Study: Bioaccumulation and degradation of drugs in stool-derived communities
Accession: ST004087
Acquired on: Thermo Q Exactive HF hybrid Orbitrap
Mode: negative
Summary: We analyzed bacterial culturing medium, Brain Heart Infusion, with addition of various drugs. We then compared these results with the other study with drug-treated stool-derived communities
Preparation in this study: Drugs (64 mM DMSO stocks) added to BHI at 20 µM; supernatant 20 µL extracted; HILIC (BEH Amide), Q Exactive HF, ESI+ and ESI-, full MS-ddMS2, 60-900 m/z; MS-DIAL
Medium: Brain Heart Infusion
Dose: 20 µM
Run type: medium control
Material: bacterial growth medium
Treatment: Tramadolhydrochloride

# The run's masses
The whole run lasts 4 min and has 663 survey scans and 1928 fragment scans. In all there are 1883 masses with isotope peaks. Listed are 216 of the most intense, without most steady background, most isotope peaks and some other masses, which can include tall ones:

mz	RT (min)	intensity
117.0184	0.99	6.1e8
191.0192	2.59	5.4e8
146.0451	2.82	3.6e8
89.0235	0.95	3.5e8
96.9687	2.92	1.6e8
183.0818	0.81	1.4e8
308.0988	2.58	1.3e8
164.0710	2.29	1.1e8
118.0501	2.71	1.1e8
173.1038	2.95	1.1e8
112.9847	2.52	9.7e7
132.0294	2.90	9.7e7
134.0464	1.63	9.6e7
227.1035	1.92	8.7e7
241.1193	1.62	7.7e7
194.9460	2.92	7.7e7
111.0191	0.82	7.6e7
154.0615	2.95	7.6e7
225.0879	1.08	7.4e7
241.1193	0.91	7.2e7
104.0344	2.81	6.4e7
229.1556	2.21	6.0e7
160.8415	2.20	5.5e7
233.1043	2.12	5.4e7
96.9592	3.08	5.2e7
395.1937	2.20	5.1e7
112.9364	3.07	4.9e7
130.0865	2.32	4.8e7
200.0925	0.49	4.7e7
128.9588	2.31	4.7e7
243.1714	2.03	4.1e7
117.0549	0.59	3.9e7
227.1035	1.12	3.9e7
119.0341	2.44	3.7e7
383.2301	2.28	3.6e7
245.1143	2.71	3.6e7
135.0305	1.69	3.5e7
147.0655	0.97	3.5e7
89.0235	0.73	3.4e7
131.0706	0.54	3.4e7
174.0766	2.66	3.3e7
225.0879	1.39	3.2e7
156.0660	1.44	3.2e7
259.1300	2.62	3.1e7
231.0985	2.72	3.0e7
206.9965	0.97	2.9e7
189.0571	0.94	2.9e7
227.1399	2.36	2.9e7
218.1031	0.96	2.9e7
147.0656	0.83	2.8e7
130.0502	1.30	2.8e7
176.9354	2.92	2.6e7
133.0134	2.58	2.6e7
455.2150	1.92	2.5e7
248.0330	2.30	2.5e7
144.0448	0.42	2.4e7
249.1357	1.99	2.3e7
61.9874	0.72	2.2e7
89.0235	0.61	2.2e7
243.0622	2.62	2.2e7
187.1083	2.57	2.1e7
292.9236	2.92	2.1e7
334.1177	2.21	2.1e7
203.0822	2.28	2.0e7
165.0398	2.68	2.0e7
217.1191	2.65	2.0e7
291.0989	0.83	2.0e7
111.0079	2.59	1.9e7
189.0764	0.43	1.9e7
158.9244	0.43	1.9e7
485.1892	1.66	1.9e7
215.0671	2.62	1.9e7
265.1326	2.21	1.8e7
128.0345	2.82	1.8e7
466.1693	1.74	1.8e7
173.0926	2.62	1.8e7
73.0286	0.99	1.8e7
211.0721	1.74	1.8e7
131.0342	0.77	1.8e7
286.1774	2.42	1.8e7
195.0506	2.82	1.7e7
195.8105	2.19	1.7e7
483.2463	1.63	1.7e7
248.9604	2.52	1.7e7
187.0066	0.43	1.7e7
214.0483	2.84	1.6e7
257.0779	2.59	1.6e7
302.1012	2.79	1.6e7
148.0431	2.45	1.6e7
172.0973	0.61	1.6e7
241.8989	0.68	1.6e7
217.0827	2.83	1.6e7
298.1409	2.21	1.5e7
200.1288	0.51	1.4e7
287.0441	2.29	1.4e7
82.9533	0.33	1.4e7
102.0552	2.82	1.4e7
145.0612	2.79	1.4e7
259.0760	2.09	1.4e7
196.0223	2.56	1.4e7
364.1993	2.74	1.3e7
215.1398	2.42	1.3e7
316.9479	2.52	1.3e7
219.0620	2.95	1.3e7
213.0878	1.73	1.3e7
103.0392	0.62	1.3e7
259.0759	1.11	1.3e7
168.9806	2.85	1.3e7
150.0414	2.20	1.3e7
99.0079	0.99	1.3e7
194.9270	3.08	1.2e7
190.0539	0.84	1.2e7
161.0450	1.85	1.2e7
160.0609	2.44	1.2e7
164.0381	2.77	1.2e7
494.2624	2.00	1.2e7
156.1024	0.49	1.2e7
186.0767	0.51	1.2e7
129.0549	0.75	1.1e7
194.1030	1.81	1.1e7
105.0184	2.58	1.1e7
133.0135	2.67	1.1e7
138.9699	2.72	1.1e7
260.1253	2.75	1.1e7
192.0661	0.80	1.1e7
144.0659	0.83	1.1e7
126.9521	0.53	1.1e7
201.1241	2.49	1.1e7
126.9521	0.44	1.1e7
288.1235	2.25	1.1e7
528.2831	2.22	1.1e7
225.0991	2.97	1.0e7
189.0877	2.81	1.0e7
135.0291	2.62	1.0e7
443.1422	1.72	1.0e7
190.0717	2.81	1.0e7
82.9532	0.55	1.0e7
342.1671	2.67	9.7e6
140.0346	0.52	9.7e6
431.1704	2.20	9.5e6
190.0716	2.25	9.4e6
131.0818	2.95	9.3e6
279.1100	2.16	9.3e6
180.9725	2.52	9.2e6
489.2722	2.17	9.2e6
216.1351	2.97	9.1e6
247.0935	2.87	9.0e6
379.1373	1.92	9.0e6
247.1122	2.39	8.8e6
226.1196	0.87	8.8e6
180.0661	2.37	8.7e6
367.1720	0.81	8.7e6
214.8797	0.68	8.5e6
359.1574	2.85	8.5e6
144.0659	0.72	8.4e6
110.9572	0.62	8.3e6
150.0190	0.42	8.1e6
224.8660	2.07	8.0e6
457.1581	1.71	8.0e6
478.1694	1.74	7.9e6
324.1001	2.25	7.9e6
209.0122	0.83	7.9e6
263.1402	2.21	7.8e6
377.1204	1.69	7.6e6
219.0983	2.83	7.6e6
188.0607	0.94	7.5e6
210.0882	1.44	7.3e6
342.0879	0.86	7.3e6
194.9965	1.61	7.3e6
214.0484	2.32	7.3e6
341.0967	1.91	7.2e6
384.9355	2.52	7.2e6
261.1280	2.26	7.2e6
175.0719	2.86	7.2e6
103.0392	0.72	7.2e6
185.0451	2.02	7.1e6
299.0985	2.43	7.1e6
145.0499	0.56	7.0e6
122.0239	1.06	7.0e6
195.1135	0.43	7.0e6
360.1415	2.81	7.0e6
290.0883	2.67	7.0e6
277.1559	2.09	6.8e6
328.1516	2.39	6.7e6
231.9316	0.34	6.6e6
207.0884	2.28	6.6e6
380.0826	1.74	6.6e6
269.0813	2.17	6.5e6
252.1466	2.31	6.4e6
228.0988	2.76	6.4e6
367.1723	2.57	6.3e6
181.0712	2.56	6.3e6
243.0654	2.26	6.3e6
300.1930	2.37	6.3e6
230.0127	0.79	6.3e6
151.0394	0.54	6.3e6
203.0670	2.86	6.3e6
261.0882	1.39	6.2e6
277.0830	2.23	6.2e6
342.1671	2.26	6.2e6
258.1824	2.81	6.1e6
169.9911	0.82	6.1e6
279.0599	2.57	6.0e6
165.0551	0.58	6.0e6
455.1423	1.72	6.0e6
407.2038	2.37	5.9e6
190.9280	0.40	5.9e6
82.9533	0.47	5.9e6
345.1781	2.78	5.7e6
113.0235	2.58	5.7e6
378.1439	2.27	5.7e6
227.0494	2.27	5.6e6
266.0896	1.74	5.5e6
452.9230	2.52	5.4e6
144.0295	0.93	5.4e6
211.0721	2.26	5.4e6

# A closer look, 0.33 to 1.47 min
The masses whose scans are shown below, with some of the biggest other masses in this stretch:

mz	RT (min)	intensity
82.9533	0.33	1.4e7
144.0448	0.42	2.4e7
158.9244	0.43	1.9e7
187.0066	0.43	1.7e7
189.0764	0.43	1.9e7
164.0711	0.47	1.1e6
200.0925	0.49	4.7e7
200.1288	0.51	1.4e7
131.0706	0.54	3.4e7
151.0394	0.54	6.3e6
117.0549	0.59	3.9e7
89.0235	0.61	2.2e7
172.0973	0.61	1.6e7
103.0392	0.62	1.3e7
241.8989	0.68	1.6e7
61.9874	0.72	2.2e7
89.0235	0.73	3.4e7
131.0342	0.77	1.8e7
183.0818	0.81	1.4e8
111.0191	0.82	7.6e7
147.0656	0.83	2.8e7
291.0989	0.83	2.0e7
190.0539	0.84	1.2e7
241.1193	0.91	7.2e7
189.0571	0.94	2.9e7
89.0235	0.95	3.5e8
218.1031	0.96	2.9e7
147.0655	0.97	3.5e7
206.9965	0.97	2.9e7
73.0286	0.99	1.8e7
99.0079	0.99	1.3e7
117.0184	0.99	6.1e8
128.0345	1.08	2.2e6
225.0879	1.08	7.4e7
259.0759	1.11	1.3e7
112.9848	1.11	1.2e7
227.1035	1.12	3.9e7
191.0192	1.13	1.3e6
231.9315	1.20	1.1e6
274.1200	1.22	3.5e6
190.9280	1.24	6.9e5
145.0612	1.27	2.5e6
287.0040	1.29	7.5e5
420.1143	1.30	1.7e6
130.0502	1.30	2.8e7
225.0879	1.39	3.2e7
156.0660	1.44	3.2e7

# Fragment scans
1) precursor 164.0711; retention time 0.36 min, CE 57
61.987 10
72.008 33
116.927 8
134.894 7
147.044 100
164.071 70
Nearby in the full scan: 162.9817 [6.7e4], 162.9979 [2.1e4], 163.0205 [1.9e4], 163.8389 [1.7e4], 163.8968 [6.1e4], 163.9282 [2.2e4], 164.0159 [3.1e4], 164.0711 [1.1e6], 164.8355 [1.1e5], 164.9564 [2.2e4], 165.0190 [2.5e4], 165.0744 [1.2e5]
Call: [M-H]- of C9H11NO2: Phenylalanine, NC(Cc1ccccc1)C(=O)O.
Peak formulas, by exact mass: 164.071 C9H10NO2- precursor | 147.044 C9H7O2- loss of NH3 | 72.008 C2H2NO2- loss of C7H8
Possible structures for C9H11NO2 [M-H]- (probability): Phenylalanine, NC(Cc1ccccc1)C(=O)O 97% | not listed 3%

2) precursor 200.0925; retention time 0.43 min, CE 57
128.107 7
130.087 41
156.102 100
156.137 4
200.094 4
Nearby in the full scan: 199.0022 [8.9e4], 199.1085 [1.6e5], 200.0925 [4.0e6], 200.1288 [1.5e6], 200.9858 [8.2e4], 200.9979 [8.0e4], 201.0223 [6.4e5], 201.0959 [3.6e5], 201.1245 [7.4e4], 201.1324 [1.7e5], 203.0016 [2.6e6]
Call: Likely formula C9H15NO4 ([M-H]-, ion C9H14NO4-).
Peak formulas, by exact mass: 156.102 C8H14NO2- loss of CO2 | 130.087 C6H12NO2- loss of C3H2O2 | 128.107 C7H14NO- loss of C2O3
Possible structures for C9H15NO4 [M-H]- (probability): 4-methyl-2-(2-oxopropanoylamino)pentanoic acid, CC(=O)C(=O)NC(CC(C)C)C(=O)O 10% | not listed 90%

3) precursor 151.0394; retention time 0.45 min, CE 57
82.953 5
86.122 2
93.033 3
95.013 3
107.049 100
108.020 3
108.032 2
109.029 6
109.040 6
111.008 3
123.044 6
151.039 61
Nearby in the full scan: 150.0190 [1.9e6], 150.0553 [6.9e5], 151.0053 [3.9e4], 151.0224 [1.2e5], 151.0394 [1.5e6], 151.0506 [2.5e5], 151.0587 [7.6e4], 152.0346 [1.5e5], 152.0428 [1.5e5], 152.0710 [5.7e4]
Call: Likely formula C8H8O3 ([M-H]-, ion C8H7O3-).
Peak formulas, by exact mass: 151.039 C8H7O3- precursor | 123.044 C7H7O2- loss of CO | 109.029 C6H5O2- loss of C2H2O | 107.049 C7H7O- loss of CO2
Possible structures for C8H8O3 [M-H]- (probability): Mandelic acid, O=C(O)C(O)c1ccccc1 9% | 2-(hydroxymethyl)benzoic acid, O=C(O)c1ccccc1CO 4% | 2-Hydroxyphenylacetic acid, O=C(O)Cc1ccccc1O 4% | not listed 83%

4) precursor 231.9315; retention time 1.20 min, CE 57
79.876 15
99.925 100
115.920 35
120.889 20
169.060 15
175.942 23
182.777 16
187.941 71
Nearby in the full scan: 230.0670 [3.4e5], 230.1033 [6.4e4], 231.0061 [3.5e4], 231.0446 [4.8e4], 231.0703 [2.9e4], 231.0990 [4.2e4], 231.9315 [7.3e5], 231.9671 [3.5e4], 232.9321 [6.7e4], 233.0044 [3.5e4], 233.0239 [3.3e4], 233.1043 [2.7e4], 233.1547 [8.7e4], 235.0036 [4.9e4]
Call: Reads as inorganic or metal-containing ion.

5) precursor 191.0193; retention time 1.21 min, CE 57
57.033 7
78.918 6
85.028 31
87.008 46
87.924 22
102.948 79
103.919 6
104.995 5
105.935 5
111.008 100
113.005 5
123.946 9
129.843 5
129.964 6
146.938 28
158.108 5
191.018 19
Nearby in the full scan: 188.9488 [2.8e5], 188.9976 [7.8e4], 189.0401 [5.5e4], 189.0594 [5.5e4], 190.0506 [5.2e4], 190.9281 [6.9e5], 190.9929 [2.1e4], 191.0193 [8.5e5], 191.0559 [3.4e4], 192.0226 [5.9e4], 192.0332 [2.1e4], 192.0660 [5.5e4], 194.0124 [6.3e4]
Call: Likely Citric acid, O=C(O)CC(O)(CC(=O)O)C(=O)O (C6H8O7, [M-H]-).
Peak formulas, by exact mass: 191.018 C6H7O7- precursor | 111.008 C5H3O3- loss of CH4O4 | 87.008 C3H3O3- loss of C3H4O4 | 85.028 C4H5O2- loss of C2H2O5 | 57.033 C3H5O- loss of C3H2O6
Possible structures for C6H8O7 [M-H]- (probability): Citric acid, O=C(O)CC(O)(CC(=O)O)C(=O)O 86% | not listed 14%

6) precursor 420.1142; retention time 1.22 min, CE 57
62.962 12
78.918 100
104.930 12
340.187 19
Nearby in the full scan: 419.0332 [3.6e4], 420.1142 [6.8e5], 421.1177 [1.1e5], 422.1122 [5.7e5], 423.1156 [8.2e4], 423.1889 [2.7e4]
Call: Best ion formula, uncertain: C17H23BrN7O-. This scan alone may not settle the call.
Peak formulas, by exact mass: 340.187 C17H22N7O- loss of HBr | 78.918 Br-

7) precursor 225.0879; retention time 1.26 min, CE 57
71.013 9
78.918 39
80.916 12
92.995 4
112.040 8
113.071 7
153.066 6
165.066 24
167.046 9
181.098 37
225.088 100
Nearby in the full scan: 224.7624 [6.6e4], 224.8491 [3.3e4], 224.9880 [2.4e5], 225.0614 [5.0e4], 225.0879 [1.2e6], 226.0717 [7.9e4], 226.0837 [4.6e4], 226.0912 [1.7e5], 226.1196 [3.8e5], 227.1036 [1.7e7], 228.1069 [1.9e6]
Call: Composition C10H13N2O4-; not identified further. Likely class: Carboxylic acids and derivatives.
Peak formulas, by exact mass: 225.088 C10H13N2O4- precursor | 181.098 C9H13N2O2- loss of CO2 | 167.046 C7H7N2O3- loss of C3H6O | 165.066 C8H9N2O2- loss of C2H4O2 | 153.066 C7H9N2O2- loss of C3H4O2 | 113.071 C5H9N2O- loss of C5H4O3 | 112.040 C5H6NO2- loss of C5H7NO2 | 71.013 C3H3O2- loss of C7H10N2O2

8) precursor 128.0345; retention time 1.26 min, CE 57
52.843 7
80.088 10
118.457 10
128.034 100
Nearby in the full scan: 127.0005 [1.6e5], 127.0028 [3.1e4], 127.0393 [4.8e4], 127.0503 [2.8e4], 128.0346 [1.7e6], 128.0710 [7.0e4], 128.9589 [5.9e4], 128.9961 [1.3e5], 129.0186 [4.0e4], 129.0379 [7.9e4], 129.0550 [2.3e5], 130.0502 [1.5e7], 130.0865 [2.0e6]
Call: Best ion formula, uncertain: C5H6NO3-. This scan alone may not settle the call.

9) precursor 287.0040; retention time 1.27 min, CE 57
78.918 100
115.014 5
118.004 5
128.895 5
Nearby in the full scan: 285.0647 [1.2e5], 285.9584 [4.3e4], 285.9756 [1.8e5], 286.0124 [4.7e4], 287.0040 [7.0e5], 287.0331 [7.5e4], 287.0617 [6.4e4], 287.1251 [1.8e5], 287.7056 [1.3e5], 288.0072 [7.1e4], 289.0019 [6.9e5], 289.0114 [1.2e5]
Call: Tentatively Propallylonal, C=C(Br)CC1(C(C)C)C(=O)NC(=O)NC1=O (C10H13BrN2O3, [M-H]-). This scan alone may not settle the call.
Peak formulas, by exact mass: 115.014 C3H3N2O3- loss of C7H9Br | 78.918 Br-
Possible structures for C10H13BrN2O3 [M-H]- (probability): Propallylonal, C=C(Br)CC1(C(C)C)C(=O)NC(=O)NC1=O 61% | not listed 39%

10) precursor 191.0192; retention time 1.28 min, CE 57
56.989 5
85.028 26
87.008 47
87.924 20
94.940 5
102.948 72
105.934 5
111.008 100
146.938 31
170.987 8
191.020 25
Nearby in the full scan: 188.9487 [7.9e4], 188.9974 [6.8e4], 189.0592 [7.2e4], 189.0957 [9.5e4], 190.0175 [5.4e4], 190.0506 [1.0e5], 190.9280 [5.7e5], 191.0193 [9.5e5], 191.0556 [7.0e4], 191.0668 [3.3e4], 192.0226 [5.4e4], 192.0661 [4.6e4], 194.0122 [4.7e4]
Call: Likely Citric acid, O=C(O)CC(O)(CC(=O)O)C(=O)O (C6H8O7, [M-H]-).
Peak formulas, by exact mass: 191.020 C6H7O7- precursor | 111.008 C5H3O3- loss of CH4O4 | 87.008 C3H3O3- loss of C3H4O4 | 85.028 C4H5O2- loss of C2H2O5
Possible structures for C6H8O7 [M-H]- (probability): Citric acid, O=C(O)CC(O)(CC(=O)O)C(=O)O 87% | not listed 13%

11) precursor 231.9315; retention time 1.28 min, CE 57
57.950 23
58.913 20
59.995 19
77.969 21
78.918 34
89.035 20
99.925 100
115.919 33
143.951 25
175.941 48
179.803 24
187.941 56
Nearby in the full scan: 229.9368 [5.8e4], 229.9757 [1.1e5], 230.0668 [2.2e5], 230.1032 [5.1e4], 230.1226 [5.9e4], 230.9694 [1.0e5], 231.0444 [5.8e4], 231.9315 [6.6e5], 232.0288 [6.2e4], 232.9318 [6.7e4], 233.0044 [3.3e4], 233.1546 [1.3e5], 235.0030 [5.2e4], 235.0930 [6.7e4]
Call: Reads as inorganic or metal-containing ion.

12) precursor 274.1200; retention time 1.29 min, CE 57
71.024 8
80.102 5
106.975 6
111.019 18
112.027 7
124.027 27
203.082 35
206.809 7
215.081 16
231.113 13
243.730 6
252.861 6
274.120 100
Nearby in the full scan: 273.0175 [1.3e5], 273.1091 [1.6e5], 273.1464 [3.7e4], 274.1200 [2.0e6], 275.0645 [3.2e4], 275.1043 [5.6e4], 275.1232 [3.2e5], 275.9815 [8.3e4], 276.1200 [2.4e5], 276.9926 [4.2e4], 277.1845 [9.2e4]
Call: [M-H]- of C14H17N3O3; a weak lead is Cyclo(S-Phe-S-Gln), NC(=O)CCC1NC(=O)C(Cc2ccccc2)NC1=O or something close to it.
Peak formulas, by exact mass: 274.120 C14H16N3O3- precursor | 231.113 C13H15N2O2- loss of HNCO | 215.081 C12H11N2O2- loss of C2H5NO | 203.082 C11H11N2O2- loss of C3H5NO | 111.019 C4H3N2O2- loss of C10H13NO | 71.024 C2H3N2O-

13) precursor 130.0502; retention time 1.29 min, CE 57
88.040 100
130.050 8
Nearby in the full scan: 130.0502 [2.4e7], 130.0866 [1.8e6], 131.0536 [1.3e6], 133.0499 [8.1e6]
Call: Composition C5H8NO3-; not identified further. This scan alone may not settle the call.
Peak formulas, by exact mass: 130.050 C5H8NO3- precursor | 88.040 C3H6NO2- loss of C2H2O
Possible structures for C5H9NO3 [M-H]- (probability): N-acetylalanine, CC(=O)NC(C)C(=O)O 19% | not listed 81%

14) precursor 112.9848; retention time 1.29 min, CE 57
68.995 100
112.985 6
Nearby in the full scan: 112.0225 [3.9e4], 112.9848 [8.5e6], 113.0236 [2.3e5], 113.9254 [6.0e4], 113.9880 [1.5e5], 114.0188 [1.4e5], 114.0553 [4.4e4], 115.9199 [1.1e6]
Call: Likely Trifluoroacetic acid, O=C(O)C(F)(F)F (C2HF3O2, [M-H]-). This scan alone may not settle the call.
Peak formulas, by exact mass: 112.985 C2F3O2- precursor | 68.995 CF3- loss of CO2
Possible structures for C2HF3O2 [M-H]- (probability): Trifluoroacetic acid, O=C(O)C(F)(F)F 77% | not listed 23%

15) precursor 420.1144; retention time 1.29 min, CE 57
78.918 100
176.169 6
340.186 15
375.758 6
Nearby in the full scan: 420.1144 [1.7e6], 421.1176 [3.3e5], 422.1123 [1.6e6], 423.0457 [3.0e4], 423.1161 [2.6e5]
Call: Best ion formula, uncertain: C17H23BrN7O-.
Peak formulas, by exact mass: 340.186 C17H22N7O- loss of HBr | 78.918 Br-

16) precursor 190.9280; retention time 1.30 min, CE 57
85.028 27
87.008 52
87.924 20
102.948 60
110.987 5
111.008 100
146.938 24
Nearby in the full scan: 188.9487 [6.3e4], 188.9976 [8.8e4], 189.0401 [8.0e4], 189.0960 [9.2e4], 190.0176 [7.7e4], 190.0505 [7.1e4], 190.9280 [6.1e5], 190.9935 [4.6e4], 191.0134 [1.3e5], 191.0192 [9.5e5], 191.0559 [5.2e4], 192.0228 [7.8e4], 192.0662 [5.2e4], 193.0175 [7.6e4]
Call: Reads as inorganic or metal-containing ion. The spectrum may be mixed.

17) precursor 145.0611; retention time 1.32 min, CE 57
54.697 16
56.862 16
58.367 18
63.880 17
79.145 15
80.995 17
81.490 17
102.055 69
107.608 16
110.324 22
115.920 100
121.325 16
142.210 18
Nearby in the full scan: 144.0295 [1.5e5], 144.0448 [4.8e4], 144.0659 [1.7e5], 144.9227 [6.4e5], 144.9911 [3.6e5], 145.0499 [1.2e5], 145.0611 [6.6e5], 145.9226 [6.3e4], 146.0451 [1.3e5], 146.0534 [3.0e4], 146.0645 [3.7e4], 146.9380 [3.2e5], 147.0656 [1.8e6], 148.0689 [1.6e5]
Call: Composition C5H9N2O3-; not identified further. This scan alone may not settle the call. Some main peaks are unassigned, so the spectrum may be mixed. The spectrum may be mixed.

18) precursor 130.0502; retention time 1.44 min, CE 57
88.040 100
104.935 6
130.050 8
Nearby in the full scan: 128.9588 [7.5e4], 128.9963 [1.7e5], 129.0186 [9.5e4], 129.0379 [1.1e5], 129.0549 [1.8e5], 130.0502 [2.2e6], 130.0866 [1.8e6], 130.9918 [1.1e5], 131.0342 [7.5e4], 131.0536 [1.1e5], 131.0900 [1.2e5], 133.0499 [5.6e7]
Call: Likely formula C5H9NO3 ([M-H]-, ion C5H8NO3-). This scan alone may not settle the call.
Peak formulas, by exact mass: 130.050 C5H8NO3- precursor | 88.040 C3H6NO2- loss of C2H2O
Possible structures for C5H9NO3 [M-H]- (probability): N-acetylalanine, CC(=O)NC(C)C(=O)O 34% | 2-(1-hydroxyethenylamino)propanoic acid, C=C(O)NC(C)C(=O)O 14% | N-Acetyl-beta-alanine, CC(=O)NCCC(=O)O 11% | not listed 41%

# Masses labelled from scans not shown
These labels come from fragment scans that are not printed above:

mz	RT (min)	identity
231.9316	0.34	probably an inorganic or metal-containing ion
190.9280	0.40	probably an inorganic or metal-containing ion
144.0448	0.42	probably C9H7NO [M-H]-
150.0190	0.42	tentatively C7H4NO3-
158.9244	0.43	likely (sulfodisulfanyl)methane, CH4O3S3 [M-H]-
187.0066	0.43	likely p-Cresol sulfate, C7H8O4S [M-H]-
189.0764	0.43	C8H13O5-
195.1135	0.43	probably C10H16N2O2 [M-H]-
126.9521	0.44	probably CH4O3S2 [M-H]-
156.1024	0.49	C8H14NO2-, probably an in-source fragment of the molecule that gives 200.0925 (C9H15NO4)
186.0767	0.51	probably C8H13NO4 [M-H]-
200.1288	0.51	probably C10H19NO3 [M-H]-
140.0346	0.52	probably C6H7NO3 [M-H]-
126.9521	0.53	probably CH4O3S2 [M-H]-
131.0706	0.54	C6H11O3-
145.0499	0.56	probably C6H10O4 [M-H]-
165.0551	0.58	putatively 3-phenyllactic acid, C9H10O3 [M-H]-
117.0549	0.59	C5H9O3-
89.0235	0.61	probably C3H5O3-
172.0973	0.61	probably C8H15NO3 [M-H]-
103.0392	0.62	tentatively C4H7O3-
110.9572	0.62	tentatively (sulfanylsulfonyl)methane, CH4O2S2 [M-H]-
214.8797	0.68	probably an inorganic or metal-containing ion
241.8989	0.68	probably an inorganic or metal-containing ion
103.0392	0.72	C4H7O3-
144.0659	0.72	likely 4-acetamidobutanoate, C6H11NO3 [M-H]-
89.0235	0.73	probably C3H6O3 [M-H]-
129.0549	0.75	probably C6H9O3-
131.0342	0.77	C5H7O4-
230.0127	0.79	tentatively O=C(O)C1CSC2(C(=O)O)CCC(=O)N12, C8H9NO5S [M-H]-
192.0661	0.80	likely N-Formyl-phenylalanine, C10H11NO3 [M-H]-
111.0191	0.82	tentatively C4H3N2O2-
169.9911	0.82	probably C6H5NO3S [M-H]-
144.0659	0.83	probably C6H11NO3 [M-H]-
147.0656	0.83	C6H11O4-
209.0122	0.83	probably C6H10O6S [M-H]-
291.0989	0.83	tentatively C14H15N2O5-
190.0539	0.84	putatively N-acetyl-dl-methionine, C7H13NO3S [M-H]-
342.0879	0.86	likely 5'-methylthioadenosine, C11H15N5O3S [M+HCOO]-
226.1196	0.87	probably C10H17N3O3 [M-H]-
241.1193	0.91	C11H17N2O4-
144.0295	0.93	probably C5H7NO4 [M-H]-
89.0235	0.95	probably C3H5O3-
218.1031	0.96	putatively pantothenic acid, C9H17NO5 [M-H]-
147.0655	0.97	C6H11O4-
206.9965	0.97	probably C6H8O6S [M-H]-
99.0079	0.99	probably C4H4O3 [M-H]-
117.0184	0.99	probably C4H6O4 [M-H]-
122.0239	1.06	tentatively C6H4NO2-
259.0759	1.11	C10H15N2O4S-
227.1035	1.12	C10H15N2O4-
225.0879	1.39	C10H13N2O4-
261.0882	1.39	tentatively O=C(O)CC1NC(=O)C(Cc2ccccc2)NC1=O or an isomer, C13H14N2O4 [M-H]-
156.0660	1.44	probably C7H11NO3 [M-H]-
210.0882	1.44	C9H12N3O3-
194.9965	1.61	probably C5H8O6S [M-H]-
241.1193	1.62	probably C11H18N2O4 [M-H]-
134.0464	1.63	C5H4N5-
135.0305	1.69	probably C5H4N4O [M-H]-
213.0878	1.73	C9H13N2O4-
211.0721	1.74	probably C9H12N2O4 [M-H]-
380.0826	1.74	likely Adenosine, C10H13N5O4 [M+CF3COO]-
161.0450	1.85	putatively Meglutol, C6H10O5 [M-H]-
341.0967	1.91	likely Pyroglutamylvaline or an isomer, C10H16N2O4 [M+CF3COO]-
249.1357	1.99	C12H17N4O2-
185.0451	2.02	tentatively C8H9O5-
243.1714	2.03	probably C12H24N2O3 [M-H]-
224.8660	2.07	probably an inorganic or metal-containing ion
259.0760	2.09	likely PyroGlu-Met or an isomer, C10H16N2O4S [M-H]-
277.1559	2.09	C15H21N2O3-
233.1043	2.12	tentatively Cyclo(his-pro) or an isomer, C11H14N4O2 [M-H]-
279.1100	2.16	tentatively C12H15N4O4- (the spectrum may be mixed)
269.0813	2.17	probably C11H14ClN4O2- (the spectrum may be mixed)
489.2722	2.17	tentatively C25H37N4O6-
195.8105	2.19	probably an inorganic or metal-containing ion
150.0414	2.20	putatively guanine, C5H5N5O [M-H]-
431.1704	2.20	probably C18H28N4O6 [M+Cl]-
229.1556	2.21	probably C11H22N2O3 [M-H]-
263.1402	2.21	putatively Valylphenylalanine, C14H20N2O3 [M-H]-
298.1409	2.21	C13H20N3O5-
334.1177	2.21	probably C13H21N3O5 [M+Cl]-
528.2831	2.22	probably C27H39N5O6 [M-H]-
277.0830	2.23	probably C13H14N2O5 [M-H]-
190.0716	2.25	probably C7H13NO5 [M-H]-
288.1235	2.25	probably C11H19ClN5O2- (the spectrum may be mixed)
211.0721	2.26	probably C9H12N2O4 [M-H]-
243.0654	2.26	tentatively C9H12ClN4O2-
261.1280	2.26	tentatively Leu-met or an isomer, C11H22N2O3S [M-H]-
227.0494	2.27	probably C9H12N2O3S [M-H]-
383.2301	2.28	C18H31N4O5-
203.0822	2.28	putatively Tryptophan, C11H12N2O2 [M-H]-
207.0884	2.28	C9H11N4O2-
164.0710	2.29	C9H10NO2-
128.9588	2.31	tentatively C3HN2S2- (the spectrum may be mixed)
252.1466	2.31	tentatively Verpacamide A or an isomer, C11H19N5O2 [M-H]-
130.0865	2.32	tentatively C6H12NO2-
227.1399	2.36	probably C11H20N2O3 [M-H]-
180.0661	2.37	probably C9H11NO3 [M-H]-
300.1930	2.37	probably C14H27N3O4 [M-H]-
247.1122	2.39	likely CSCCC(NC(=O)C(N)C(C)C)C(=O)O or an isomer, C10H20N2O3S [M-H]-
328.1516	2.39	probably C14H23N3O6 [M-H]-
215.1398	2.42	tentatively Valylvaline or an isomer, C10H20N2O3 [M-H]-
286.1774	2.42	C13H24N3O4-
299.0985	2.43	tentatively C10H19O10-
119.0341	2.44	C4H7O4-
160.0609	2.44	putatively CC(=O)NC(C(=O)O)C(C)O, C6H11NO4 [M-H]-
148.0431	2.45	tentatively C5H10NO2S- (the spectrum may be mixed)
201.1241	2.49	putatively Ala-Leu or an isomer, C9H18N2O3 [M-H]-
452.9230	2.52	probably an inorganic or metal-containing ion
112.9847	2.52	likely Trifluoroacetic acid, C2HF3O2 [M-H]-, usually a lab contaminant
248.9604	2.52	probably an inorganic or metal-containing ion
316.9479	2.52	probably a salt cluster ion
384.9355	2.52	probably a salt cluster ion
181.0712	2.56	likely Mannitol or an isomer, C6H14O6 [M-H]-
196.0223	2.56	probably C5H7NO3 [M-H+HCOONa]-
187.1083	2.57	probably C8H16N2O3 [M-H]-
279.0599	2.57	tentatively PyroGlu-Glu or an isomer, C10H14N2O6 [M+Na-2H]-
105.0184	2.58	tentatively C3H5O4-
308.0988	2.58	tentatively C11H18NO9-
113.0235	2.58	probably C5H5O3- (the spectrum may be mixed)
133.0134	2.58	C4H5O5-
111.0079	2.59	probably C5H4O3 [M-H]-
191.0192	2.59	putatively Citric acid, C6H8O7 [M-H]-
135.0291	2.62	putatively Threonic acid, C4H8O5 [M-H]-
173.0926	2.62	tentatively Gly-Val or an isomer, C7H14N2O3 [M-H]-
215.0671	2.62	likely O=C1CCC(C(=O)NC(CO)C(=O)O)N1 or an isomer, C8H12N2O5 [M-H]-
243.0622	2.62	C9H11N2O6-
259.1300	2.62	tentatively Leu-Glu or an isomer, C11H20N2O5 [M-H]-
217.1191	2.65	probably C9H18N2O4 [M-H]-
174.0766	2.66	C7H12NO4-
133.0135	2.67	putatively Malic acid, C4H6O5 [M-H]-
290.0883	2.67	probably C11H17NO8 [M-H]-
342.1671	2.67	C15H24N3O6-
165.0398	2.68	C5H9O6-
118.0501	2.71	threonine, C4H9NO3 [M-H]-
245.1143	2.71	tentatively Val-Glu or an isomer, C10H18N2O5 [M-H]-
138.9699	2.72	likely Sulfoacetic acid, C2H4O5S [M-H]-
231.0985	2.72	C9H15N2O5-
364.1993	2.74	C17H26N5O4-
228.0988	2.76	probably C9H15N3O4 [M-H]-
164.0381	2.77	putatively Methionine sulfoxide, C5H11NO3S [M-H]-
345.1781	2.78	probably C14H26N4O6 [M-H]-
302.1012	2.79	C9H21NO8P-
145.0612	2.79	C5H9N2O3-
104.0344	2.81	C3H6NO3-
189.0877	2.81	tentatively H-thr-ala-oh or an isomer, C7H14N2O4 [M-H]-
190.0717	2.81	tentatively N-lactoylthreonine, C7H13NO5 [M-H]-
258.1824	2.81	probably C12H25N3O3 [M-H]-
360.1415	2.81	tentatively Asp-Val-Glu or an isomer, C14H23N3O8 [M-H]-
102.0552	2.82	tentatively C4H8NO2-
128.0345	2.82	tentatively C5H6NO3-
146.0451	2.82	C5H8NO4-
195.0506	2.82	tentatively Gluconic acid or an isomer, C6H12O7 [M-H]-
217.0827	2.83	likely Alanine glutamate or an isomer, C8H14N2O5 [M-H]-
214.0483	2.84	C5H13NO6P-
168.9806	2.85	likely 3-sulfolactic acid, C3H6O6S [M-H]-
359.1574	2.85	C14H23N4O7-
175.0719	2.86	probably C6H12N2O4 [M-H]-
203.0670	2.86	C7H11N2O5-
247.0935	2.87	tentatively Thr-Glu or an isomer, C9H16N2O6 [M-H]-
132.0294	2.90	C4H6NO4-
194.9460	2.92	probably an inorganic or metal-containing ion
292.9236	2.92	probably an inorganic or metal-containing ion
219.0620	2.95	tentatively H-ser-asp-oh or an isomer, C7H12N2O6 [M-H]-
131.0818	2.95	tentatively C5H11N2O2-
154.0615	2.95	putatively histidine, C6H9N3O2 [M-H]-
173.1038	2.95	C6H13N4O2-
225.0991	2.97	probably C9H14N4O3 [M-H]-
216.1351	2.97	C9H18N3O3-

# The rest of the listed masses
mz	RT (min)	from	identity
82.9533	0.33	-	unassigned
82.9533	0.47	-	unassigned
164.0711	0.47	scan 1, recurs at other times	Phenylalanine, C9H11NO2 [M-H]- (perhaps background, or a peak's tail)
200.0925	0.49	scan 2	probably C9H15NO4 [M-H]-
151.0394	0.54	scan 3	probably C8H8O3 [M-H]-
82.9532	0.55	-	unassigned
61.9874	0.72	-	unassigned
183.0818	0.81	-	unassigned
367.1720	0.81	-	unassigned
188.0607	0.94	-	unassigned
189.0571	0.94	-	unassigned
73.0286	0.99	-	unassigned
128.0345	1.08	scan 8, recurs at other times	tentatively C5H6NO3- (perhaps background, or a peak's tail)
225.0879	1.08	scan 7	C10H13N2O4-
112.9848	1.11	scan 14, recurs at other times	likely Trifluoroacetic acid, C2HF3O2 [M-H]-, usually a lab contaminant (perhaps background, or a peak's tail)
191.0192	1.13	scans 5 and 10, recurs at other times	likely Citric acid, C6H8O7 [M-H]- (perhaps background, or a peak's tail)
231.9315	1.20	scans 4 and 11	probably an inorganic or metal-containing ion
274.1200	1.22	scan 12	tentatively Cyclo(S-Phe-S-Gln) or an isomer, C14H17N3O3 [M-H]-
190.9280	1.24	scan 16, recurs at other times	probably an inorganic or metal-containing ion (perhaps background, or a peak's tail)
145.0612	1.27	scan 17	probably C5H9N2O3- (the spectrum may be mixed)
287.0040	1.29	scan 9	tentatively Propallylonal, C10H13BrN2O3 [M-H]-
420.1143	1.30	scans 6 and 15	tentatively C17H23BrN7O-
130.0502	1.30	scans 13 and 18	probably C5H9NO3 [M-H]-
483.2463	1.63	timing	probably [2M-H]- of the molecule that gives 241.1193 (C11H18N2O4)
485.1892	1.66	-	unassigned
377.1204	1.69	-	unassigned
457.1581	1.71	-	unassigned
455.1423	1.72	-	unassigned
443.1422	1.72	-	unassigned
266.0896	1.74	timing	probably [M-H]- of the molecule that gives 380.0826 (likely Adenosine)
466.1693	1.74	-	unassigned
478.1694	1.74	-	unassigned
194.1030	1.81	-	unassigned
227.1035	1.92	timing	probably [M-H]- of the molecule that gives 341.0967 (likely Pyroglutamylvaline or an isomer)
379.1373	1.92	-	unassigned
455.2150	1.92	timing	probably [2M-H]- of the molecule that gives 341.0967 (likely Pyroglutamylvaline or an isomer)
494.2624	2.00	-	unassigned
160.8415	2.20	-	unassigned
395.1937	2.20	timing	probably [M-H]- of the molecule that gives 431.1704 (C18H28N4O6)
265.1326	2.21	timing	probably [M+Cl]- of the molecule that gives 229.1556 (C11H22N2O3)
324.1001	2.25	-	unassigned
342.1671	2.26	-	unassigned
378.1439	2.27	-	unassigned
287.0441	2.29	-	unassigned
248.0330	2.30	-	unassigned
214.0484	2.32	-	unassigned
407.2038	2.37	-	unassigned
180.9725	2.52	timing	probably [M-H+HCOONa]- of the molecule that gives 112.9847 (likely Trifluoroacetic acid), usually a lab contaminant
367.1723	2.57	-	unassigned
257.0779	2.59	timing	probably [M-H]- of the molecule that gives 279.0599 (tentatively PyroGlu-Glu or an isomer)
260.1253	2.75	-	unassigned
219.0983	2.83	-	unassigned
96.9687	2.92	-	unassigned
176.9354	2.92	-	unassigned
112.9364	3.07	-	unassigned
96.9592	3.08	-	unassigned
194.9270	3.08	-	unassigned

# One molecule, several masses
- At 0.49 min, 2 masses probably come from one molecule, C9H15NO4: 200.0925 [M-H]- and 156.1024 fragment.
- At 1.62 min, 2 masses probably come from one molecule, C11H18N2O4: 241.1193 [M-H]- and 483.2463 [2M-H]-.
- At 1.74 min, 2 masses probably come from one molecule, likely Adenosine (C10H13N5O4): 380.0826 [M+CF3COO]- and 266.0896 [M-H]-.
- At 1.91 min, 3 masses probably come from one molecule, likely Pyroglutamylvaline or an isomer (C10H16N2O4): 341.0967 [M+CF3COO]-, 227.1035 [M-H]- and 455.2150 [2M-H]-.
- At 2.20 min, 2 masses probably come from one molecule, C18H28N4O6: 431.1704 [M+Cl]- and 395.1937 [M-H]-.
- At 2.21 min, 2 masses probably come from one molecule, C11H22N2O3: 229.1556 [M-H]- and 265.1326 [M+Cl]-.
- At 2.52 min, 2 masses probably come from one molecule, likely Trifluoroacetic acid (C2HF3O2), usually a lab contaminant: 112.9847 [M-H]- and 180.9725 [M-H+HCOONa]-.
- At 2.57 min, 2 masses probably come from one molecule, tentatively PyroGlu-Glu or an isomer (C10H14N2O6): 279.0599 [M+Na-2H]- and 257.0779 [M-H]-.